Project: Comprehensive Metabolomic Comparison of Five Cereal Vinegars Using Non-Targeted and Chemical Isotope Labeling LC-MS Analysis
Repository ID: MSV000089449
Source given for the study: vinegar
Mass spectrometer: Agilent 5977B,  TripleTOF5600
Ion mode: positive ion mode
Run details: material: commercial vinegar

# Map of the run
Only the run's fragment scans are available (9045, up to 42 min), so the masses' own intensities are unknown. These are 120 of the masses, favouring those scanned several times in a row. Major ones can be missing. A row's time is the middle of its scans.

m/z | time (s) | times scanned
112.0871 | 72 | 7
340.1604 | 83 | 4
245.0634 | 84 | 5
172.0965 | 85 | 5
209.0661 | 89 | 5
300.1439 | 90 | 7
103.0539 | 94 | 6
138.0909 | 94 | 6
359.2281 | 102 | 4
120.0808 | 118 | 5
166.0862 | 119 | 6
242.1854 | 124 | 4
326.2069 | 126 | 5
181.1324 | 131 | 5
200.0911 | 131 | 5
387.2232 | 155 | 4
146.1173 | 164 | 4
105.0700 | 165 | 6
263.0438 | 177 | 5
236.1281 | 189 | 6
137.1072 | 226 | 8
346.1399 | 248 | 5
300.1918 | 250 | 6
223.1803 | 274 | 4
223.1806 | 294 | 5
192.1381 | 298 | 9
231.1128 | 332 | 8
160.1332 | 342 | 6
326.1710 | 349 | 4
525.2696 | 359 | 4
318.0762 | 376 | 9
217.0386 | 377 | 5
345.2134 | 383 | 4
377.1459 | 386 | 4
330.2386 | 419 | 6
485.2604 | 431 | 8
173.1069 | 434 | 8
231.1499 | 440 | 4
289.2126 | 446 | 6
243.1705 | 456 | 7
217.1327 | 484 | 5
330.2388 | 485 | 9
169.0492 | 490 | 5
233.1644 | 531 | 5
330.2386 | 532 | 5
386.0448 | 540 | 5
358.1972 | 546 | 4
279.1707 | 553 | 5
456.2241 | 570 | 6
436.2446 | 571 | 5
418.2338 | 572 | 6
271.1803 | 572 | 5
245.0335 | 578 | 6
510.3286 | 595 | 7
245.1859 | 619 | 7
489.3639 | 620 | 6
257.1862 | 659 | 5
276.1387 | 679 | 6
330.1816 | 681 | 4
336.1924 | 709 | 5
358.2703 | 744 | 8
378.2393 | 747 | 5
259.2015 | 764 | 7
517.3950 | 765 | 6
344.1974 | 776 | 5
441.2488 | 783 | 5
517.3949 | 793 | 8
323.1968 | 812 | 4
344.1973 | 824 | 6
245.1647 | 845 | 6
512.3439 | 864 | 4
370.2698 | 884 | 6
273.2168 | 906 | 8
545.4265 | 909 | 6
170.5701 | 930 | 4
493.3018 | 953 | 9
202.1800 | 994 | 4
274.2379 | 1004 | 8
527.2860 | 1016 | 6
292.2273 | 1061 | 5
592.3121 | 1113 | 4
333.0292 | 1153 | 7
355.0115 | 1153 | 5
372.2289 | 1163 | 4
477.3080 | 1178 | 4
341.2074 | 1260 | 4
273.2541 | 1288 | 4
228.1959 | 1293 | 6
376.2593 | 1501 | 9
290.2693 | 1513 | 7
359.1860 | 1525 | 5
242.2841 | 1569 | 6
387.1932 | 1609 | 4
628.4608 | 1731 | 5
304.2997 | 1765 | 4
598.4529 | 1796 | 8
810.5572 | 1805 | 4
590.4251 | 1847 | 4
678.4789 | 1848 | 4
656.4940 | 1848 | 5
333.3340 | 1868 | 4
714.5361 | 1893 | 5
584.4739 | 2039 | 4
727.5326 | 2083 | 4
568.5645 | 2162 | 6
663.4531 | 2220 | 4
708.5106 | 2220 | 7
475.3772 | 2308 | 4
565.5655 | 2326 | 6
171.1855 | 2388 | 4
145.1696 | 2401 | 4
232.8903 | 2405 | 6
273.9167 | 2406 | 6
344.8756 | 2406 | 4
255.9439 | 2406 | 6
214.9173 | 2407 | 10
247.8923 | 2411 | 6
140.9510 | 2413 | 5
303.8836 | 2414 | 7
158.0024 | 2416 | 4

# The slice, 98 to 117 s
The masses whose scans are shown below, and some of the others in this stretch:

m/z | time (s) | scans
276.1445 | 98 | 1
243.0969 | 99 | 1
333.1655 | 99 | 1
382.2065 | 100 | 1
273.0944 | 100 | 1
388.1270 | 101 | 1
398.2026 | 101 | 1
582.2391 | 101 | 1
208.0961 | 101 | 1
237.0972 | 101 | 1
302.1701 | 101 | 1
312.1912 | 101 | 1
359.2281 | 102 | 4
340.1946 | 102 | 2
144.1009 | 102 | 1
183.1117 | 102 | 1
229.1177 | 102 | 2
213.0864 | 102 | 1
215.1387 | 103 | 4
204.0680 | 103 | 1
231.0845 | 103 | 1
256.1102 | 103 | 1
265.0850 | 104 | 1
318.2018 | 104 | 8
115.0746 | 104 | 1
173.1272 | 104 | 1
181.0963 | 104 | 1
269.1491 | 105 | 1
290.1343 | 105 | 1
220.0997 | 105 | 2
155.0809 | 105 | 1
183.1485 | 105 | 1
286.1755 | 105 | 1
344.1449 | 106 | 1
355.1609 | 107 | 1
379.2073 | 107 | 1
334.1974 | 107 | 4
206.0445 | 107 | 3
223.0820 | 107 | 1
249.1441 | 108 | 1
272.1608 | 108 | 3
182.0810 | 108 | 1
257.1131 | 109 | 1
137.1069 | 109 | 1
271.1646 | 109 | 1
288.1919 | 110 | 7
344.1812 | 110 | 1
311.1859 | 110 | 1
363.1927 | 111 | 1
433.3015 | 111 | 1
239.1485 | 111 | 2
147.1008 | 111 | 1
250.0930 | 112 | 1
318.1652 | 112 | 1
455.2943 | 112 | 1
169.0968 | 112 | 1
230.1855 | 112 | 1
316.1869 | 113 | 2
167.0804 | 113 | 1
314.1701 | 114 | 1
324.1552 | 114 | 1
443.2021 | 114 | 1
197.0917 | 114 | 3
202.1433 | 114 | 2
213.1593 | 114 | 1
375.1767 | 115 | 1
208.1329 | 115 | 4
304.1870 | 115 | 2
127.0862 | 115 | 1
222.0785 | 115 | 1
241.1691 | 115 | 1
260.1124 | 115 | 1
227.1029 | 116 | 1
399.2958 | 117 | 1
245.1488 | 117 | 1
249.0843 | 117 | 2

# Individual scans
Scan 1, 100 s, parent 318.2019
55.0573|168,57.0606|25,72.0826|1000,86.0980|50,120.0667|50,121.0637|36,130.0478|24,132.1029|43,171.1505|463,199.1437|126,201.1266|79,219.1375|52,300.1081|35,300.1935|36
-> Composition C14H28N3O5+; not identified further. This scan alone may not settle the call. Some main peaks are unassigned, so the spectrum may be mixed.

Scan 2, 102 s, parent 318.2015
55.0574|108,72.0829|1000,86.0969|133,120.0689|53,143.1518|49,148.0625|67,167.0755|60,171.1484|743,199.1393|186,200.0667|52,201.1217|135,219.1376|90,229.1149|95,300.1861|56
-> Composition C14H28N3O5+; not identified further. This scan alone may not settle the call. Some main peaks are unassigned, so the spectrum may be mixed.

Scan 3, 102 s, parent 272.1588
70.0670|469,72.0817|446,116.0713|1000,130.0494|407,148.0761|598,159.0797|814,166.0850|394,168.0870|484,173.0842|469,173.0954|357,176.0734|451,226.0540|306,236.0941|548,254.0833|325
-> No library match. No confident formula. Low-mass fragments fit 116.0713 C5H10NO2+, 72.0817 C4H10N+.

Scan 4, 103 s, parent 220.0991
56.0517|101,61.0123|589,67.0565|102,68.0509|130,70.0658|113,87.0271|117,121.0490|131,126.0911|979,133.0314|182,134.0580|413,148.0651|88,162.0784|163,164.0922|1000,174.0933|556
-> C9H18NO3S+; most likely C9H17NO3S as [M+H]+. No structure assigned.

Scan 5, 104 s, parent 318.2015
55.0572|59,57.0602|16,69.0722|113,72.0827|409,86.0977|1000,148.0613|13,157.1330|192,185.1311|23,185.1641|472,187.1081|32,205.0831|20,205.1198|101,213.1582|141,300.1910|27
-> C14H28N3O5+; most likely C14H27N3O5 as [M+H]+. No structure assigned.
Structure candidates for C14H27N3O5 [M+H]+, most likely first: Val-Ile-Ser, CCC(C)C(NC(=O)C(N)C(C)C)C(=O)NC(CO)C(=O)O: 13% | Val-Leu-Ser, CC(C)CC(NC(=O)C(N)C(C)C)C(=O)NC(CO)C(=O)O: 6% | Ile-Val-Ser, CCC(C)C(N)C(=O)NC(C(=O)NC(CO)C(=O)O)C(C)C: 6% | Leu-Val-Ser, CC(C)CC(N)C(=O)NC(C(=O)NC(CO)C(=O)O)C(C)C: 3% | something else: 72%
Fragment ions: 86.0977 C5H12N+ | 157.1330 C8H17N2O+ | 185.1641 C10H21N2O+ | 205.1198 C8H17N2O4+

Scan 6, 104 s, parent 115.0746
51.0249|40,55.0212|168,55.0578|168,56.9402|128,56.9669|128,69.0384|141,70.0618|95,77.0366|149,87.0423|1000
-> C6H11O2+; most likely C6H10O2 as [M+H]+. No structure assigned. Some main peaks are unassigned, so the spectrum may be mixed.

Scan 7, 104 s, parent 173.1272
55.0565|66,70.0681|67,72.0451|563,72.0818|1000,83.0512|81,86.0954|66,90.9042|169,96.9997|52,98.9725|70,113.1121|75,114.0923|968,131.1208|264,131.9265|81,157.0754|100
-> Ion formula probably C8H17N2O2+. This spectrum alone may not be enough to confirm it.
Fragment ions: 72.0451 C3H6NO+ | 72.0818 C4H10N+ | 86.0954 C5H12N+ (loss of C3H5NO2) | 114.0923 C6H12NO+ (loss of C2H5NO)

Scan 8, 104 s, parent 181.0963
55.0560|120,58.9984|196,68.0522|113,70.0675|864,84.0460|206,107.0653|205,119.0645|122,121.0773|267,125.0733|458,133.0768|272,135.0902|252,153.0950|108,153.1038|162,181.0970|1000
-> Ion formula probably C9H13N2O2+. This scan alone may not settle the call. Some main peaks are unassigned, so the spectrum may be mixed.

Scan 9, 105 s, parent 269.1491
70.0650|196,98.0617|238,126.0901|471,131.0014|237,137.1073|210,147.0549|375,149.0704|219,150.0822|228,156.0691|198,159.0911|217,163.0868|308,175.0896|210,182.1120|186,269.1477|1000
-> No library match. No confident formula. Precursor loses C5H8O4 to 137.1073. Low-mass fragments fit 137.1073 C8H13N2+, 70.0650 C4H8N+.

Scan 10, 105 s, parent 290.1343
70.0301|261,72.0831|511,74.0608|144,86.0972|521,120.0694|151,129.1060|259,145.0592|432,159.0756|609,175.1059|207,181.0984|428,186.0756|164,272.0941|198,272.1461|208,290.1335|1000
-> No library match. No confident formula. Low-mass fragments fit 86.0972 C5H12N+, 74.0608 C3H8NO+.

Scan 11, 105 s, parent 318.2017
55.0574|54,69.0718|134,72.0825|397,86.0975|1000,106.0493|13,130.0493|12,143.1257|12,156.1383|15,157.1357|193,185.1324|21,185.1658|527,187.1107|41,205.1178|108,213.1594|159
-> C14H28N3O5+; most likely C14H27N3O5 as [M+H]+. No structure assigned.
Structure candidates for C14H27N3O5 [M+H]+, most likely first: Val-Ile-Ser, CCC(C)C(NC(=O)C(N)C(C)C)C(=O)NC(CO)C(=O)O: 13% | Val-Leu-Ser, CC(C)CC(NC(=O)C(N)C(C)C)C(=O)NC(CO)C(=O)O: 6% | Ile-Val-Ser, CCC(C)C(N)C(=O)NC(C(=O)NC(CO)C(=O)O)C(C)C: 6% | Leu-Val-Ser, CC(C)CC(N)C(=O)NC(C(=O)NC(CO)C(=O)O)C(C)C: 3% | something else: 72%
Fragment ions: 86.0975 C5H12N+ | 185.1658 C10H21N2O+ | 205.1178 C8H17N2O4+ | 213.1594 C11H21N2O2+

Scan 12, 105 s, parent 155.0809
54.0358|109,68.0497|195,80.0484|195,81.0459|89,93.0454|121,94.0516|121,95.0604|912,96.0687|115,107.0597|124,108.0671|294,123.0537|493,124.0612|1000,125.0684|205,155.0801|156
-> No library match. No confident formula. Precursor loses C2H4O2 to 95.0604, C2H5NO2 to 80.0484. Low-mass fragments fit 95.0604 C5H7N2+, 81.0459 C4H5N2+, 68.0497 C4H6N+.

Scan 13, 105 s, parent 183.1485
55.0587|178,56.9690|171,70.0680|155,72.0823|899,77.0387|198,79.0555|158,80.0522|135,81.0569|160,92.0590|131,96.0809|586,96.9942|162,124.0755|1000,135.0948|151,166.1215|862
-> C10H19N2O+; most likely C10H18N2O as [M+H]+. No structure assigned.

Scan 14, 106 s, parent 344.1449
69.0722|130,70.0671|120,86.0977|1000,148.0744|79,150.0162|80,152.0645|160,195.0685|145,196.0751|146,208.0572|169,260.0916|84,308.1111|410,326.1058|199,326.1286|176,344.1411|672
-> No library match. No confident formula. Low-mass fragments fit 86.0977 C5H12N+.

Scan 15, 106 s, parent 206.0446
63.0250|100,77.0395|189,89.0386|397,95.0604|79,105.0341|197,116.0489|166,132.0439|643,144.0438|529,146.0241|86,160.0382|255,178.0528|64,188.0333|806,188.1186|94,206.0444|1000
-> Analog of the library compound (O=C(O)c1c[nH]c(=O)c2ccccc12); mass difference +15.9949, +O. Formula C10H7NO4, [M+H]+. The link is tentative.
Fragment ions: 77.0395 C6H5+ | 89.0386 C7H5+ | 105.0341 C7H5O+ | 116.0489 C8H6N+ (loss of C2H2O4) | 132.0439 C8H6NO+ (loss of C2H2O3) | 144.0438 C9H6NO+ (loss of CH2O3) | 188.0333 C10H6NO3+ (loss of H2O) | 206.0444 C10H8NO4+ precursor

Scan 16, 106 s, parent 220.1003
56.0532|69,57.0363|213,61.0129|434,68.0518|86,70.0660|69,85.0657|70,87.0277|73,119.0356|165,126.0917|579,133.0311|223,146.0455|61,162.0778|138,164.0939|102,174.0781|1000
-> Ion formula probably C9H18NO3S+. Some main peaks are unassigned, so the spectrum may be mixed.

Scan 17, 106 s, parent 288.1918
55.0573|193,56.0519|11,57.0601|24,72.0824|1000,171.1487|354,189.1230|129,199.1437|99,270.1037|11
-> Composition C13H26N3O4+; not identified further. This scan alone may not settle the call. Some main peaks are unassigned, so the spectrum may be mixed.

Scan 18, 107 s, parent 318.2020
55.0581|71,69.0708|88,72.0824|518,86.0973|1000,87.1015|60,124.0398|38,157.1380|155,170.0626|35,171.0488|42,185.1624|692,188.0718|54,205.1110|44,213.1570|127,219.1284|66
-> Composition C14H28N3O5+; not identified further. This scan alone may not settle the call.

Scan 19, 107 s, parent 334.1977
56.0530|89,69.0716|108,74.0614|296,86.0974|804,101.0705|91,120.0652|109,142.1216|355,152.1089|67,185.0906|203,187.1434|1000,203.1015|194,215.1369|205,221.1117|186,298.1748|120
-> C14H28N3O6+; most likely C14H27N3O6 as [M+H]+. No structure assigned. This scan alone may not settle the call.
Structure candidates for C14H27N3O6 [M+H]+, most likely first: Leu-Thr-Thr, CC(C)CC(N)C(=O)NC(C(=O)NC(C(=O)O)C(C)O)C(C)O: 23% | Ile-Thr-Thr, CCC(C)C(N)C(=O)NC(C(=O)NC(C(=O)O)C(C)O)C(C)O: 7% | something else: 70%
Fragment ions: 86.0974 C5H12N+ | 101.0705 C4H9N2O+ | 120.0652 C4H10NO3+ | 187.1434 C9H19N2O2+ | 298.1748 C14H24N3O4+ (loss of 2 H2O)

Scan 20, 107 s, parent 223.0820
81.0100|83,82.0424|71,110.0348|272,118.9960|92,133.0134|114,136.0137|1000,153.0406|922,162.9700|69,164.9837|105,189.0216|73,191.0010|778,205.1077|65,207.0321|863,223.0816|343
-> C9H11N4O3+; most likely C9H10N4O3 as [M+H]+. No structure assigned.
Fragment ions: 110.0348 C4H4N3O+ | 153.0406 C5H5N4O2+ (loss of C4H6O) | 223.0816 C9H11N4O3+ precursor

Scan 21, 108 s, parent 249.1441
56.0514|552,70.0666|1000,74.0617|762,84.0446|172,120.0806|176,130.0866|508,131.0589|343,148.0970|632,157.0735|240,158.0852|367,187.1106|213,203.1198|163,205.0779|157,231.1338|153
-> Ion formula probably C10H21N2O5+.

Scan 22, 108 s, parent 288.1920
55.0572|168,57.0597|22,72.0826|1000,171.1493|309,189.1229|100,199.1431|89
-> Composition C13H26N3O4+; not identified further. This scan alone may not settle the call. Some main peaks are unassigned, so the spectrum may be mixed.

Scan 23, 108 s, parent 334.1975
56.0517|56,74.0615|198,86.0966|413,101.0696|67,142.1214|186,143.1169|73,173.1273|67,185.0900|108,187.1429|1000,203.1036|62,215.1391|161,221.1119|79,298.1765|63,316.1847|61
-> Composition C14H28N3O6+; not identified further. This scan alone may not settle the call.

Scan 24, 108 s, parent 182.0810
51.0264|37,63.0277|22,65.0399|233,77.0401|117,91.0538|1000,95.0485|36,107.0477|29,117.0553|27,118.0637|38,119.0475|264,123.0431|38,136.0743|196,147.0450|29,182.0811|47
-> Putatively Tyrosine (C9H11NO3, [M+H]+): NC(Cc1ccc(O)cc1)C(=O)O A positional isomer or stereoisomer could give the same spectrum.
Fragment ions: 91.0538 C7H7+ benzyl/tropylium | 95.0485 C6H7O+ (*c1ccc(O)cc1) | 117.0553 C5H9O3+ (loss of C4H3N) | 123.0431 C7H7O2+ (loss of C2H5NO) | 147.0450 C9H7O2+ (loss of H2O + NH3) | 182.0811 C9H12NO3+ precursor

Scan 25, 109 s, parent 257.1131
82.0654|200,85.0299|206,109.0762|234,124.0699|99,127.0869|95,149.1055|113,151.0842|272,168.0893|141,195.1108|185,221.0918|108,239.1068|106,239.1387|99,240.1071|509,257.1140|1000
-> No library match. No confident formula. Precursor loses 2 H2O to 221.0918. Low-mass fragments fit 109.0762 C6H9N2+, 82.0654 C5H8N+.

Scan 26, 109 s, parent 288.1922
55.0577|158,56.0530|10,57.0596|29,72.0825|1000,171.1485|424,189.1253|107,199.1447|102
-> Composition C13H26N3O4+; not identified further. This scan alone may not settle the call. Some main peaks are unassigned, so the spectrum may be mixed.

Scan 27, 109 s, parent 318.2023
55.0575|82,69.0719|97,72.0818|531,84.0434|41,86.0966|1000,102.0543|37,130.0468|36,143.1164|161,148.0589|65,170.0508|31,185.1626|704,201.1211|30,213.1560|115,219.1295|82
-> C14H28N3O5+; most likely C14H27N3O5 as [M+H]+. No structure assigned. This scan alone may not settle the call.
Fragment ions: 72.0818 C4H10N+ | 84.0434 C4H6NO+ | 86.0966 C5H12N+

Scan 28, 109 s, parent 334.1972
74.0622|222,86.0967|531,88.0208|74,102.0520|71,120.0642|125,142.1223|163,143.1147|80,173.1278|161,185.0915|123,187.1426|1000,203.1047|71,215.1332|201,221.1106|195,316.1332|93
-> Composition C14H28N3O6+; not identified further. This scan alone may not settle the call.

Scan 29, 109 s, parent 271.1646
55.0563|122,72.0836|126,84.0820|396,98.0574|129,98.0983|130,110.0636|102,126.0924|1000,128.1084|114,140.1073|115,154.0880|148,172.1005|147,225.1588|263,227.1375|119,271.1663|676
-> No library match. Formula candidates: C13H23N2O4+ 0.58. The first would be C13H22N2O4 as [M+H]+. Under C13H23N2O4+: fragments: 225.1588 C12H21N2O2+, 140.1073 C8H14NO+, 126.0924 C7H12NO+, 84.0820 C5H10N+. Precursor loses CH2O2 to 225.1588.

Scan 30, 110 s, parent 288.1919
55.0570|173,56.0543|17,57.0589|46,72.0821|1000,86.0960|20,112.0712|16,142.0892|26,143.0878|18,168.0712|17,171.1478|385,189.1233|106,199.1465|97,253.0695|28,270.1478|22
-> Composition C13H26N3O4+; not identified further. This scan alone may not settle the call.

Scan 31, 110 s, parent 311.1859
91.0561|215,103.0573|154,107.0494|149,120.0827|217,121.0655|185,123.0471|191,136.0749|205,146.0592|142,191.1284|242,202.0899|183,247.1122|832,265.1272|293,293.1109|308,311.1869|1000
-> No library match. No confident formula. Low-mass fragments fit 121.0655 C8H9O+.

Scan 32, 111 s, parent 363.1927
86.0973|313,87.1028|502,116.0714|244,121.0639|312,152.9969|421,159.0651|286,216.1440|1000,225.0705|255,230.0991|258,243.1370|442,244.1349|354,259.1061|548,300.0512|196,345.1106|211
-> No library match. No confident formula. Low-mass fragments fit 116.0714 C5H10NO2+, 86.0973 C5H12N+.

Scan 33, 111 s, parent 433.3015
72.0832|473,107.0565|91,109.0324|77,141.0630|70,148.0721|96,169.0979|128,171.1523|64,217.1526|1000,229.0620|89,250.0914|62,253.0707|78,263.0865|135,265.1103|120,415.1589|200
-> Ion formula probably C20H41N4O6+.

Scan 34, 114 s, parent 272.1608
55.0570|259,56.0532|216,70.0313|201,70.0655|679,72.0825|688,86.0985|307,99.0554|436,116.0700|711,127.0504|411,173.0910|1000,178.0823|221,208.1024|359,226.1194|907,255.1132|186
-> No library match. No confident formula. Precursor loses C2H6O to 226.1194. Low-mass fragments fit 116.0700 C5H10NO2+, 99.0554 C4H7N2O+, 70.0655 C4H8N+.

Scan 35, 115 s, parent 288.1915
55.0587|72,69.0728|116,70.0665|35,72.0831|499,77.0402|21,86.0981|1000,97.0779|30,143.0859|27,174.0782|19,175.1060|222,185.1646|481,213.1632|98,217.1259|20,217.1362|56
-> Composition C13H26N3O4+; not identified further. This scan alone may not settle the call. Some main peaks are unassigned, so the spectrum may be mixed.

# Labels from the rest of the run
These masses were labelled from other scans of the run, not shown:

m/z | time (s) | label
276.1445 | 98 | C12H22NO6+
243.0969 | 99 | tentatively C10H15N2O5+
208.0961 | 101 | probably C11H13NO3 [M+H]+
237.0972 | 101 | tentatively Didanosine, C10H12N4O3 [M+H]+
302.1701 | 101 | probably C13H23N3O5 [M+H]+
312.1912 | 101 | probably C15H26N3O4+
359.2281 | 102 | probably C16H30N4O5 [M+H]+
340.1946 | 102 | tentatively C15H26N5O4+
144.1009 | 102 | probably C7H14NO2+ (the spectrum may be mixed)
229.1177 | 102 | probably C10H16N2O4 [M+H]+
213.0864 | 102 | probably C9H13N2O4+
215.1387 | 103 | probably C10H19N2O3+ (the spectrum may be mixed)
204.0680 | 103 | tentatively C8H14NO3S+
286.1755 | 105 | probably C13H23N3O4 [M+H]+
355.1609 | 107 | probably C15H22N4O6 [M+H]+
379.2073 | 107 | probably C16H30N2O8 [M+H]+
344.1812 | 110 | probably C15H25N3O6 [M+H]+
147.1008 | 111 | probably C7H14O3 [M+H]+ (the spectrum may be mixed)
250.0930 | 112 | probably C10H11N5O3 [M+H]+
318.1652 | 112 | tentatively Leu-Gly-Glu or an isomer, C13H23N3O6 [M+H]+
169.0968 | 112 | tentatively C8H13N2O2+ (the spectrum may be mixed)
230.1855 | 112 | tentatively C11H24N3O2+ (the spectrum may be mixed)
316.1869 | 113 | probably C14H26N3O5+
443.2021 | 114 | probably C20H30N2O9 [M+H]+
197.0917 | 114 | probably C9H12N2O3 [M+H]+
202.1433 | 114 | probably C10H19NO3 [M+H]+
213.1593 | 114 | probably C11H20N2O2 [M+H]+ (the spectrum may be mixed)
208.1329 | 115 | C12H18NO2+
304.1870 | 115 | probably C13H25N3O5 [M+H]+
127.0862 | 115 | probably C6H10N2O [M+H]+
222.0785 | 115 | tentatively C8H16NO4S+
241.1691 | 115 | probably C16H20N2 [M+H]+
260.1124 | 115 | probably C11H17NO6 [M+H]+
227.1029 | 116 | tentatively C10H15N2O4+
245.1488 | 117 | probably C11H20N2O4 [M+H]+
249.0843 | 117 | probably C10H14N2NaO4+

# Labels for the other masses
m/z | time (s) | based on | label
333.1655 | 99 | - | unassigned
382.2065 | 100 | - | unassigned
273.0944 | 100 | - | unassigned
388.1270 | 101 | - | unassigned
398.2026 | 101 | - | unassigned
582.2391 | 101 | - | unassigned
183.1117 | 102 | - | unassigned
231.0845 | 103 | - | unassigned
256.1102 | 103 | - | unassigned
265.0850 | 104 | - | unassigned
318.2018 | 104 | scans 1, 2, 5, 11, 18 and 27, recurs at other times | probably C14H27N3O5 [M+H]+ (perhaps background, or a peak's tail)
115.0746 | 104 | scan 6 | probably C6H10O2 [M+H]+ (the spectrum may be mixed)
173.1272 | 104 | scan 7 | tentatively C8H17N2O2+
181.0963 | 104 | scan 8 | tentatively C9H13N2O2+ (the spectrum may be mixed)
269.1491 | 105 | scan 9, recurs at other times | unassigned (perhaps background, or a peak's tail)
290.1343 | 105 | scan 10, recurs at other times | unassigned (perhaps background, or a peak's tail)
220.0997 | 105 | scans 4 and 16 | probably C9H17NO3S [M+H]+
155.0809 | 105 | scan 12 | unassigned
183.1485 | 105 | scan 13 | probably C10H18N2O [M+H]+
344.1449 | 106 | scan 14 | unassigned
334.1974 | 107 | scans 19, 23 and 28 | probably C14H27N3O6 [M+H]+
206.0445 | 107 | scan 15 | probably C10H7NO4 [M+H]+
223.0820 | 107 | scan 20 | probably C9H10N4O3 [M+H]+
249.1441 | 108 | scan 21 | tentatively C10H21N2O5+
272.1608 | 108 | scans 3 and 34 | unassigned
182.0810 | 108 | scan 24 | putatively Tyrosine, C9H11NO3 [M+H]+
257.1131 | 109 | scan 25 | unassigned
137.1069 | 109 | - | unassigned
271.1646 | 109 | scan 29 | unassigned
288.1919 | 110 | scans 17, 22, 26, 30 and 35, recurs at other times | probably C13H26N3O4+ (the spectrum may be mixed) (perhaps background, or a peak's tail)
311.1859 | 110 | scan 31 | unassigned
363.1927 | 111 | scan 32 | unassigned
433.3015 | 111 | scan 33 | tentatively C20H41N4O6+
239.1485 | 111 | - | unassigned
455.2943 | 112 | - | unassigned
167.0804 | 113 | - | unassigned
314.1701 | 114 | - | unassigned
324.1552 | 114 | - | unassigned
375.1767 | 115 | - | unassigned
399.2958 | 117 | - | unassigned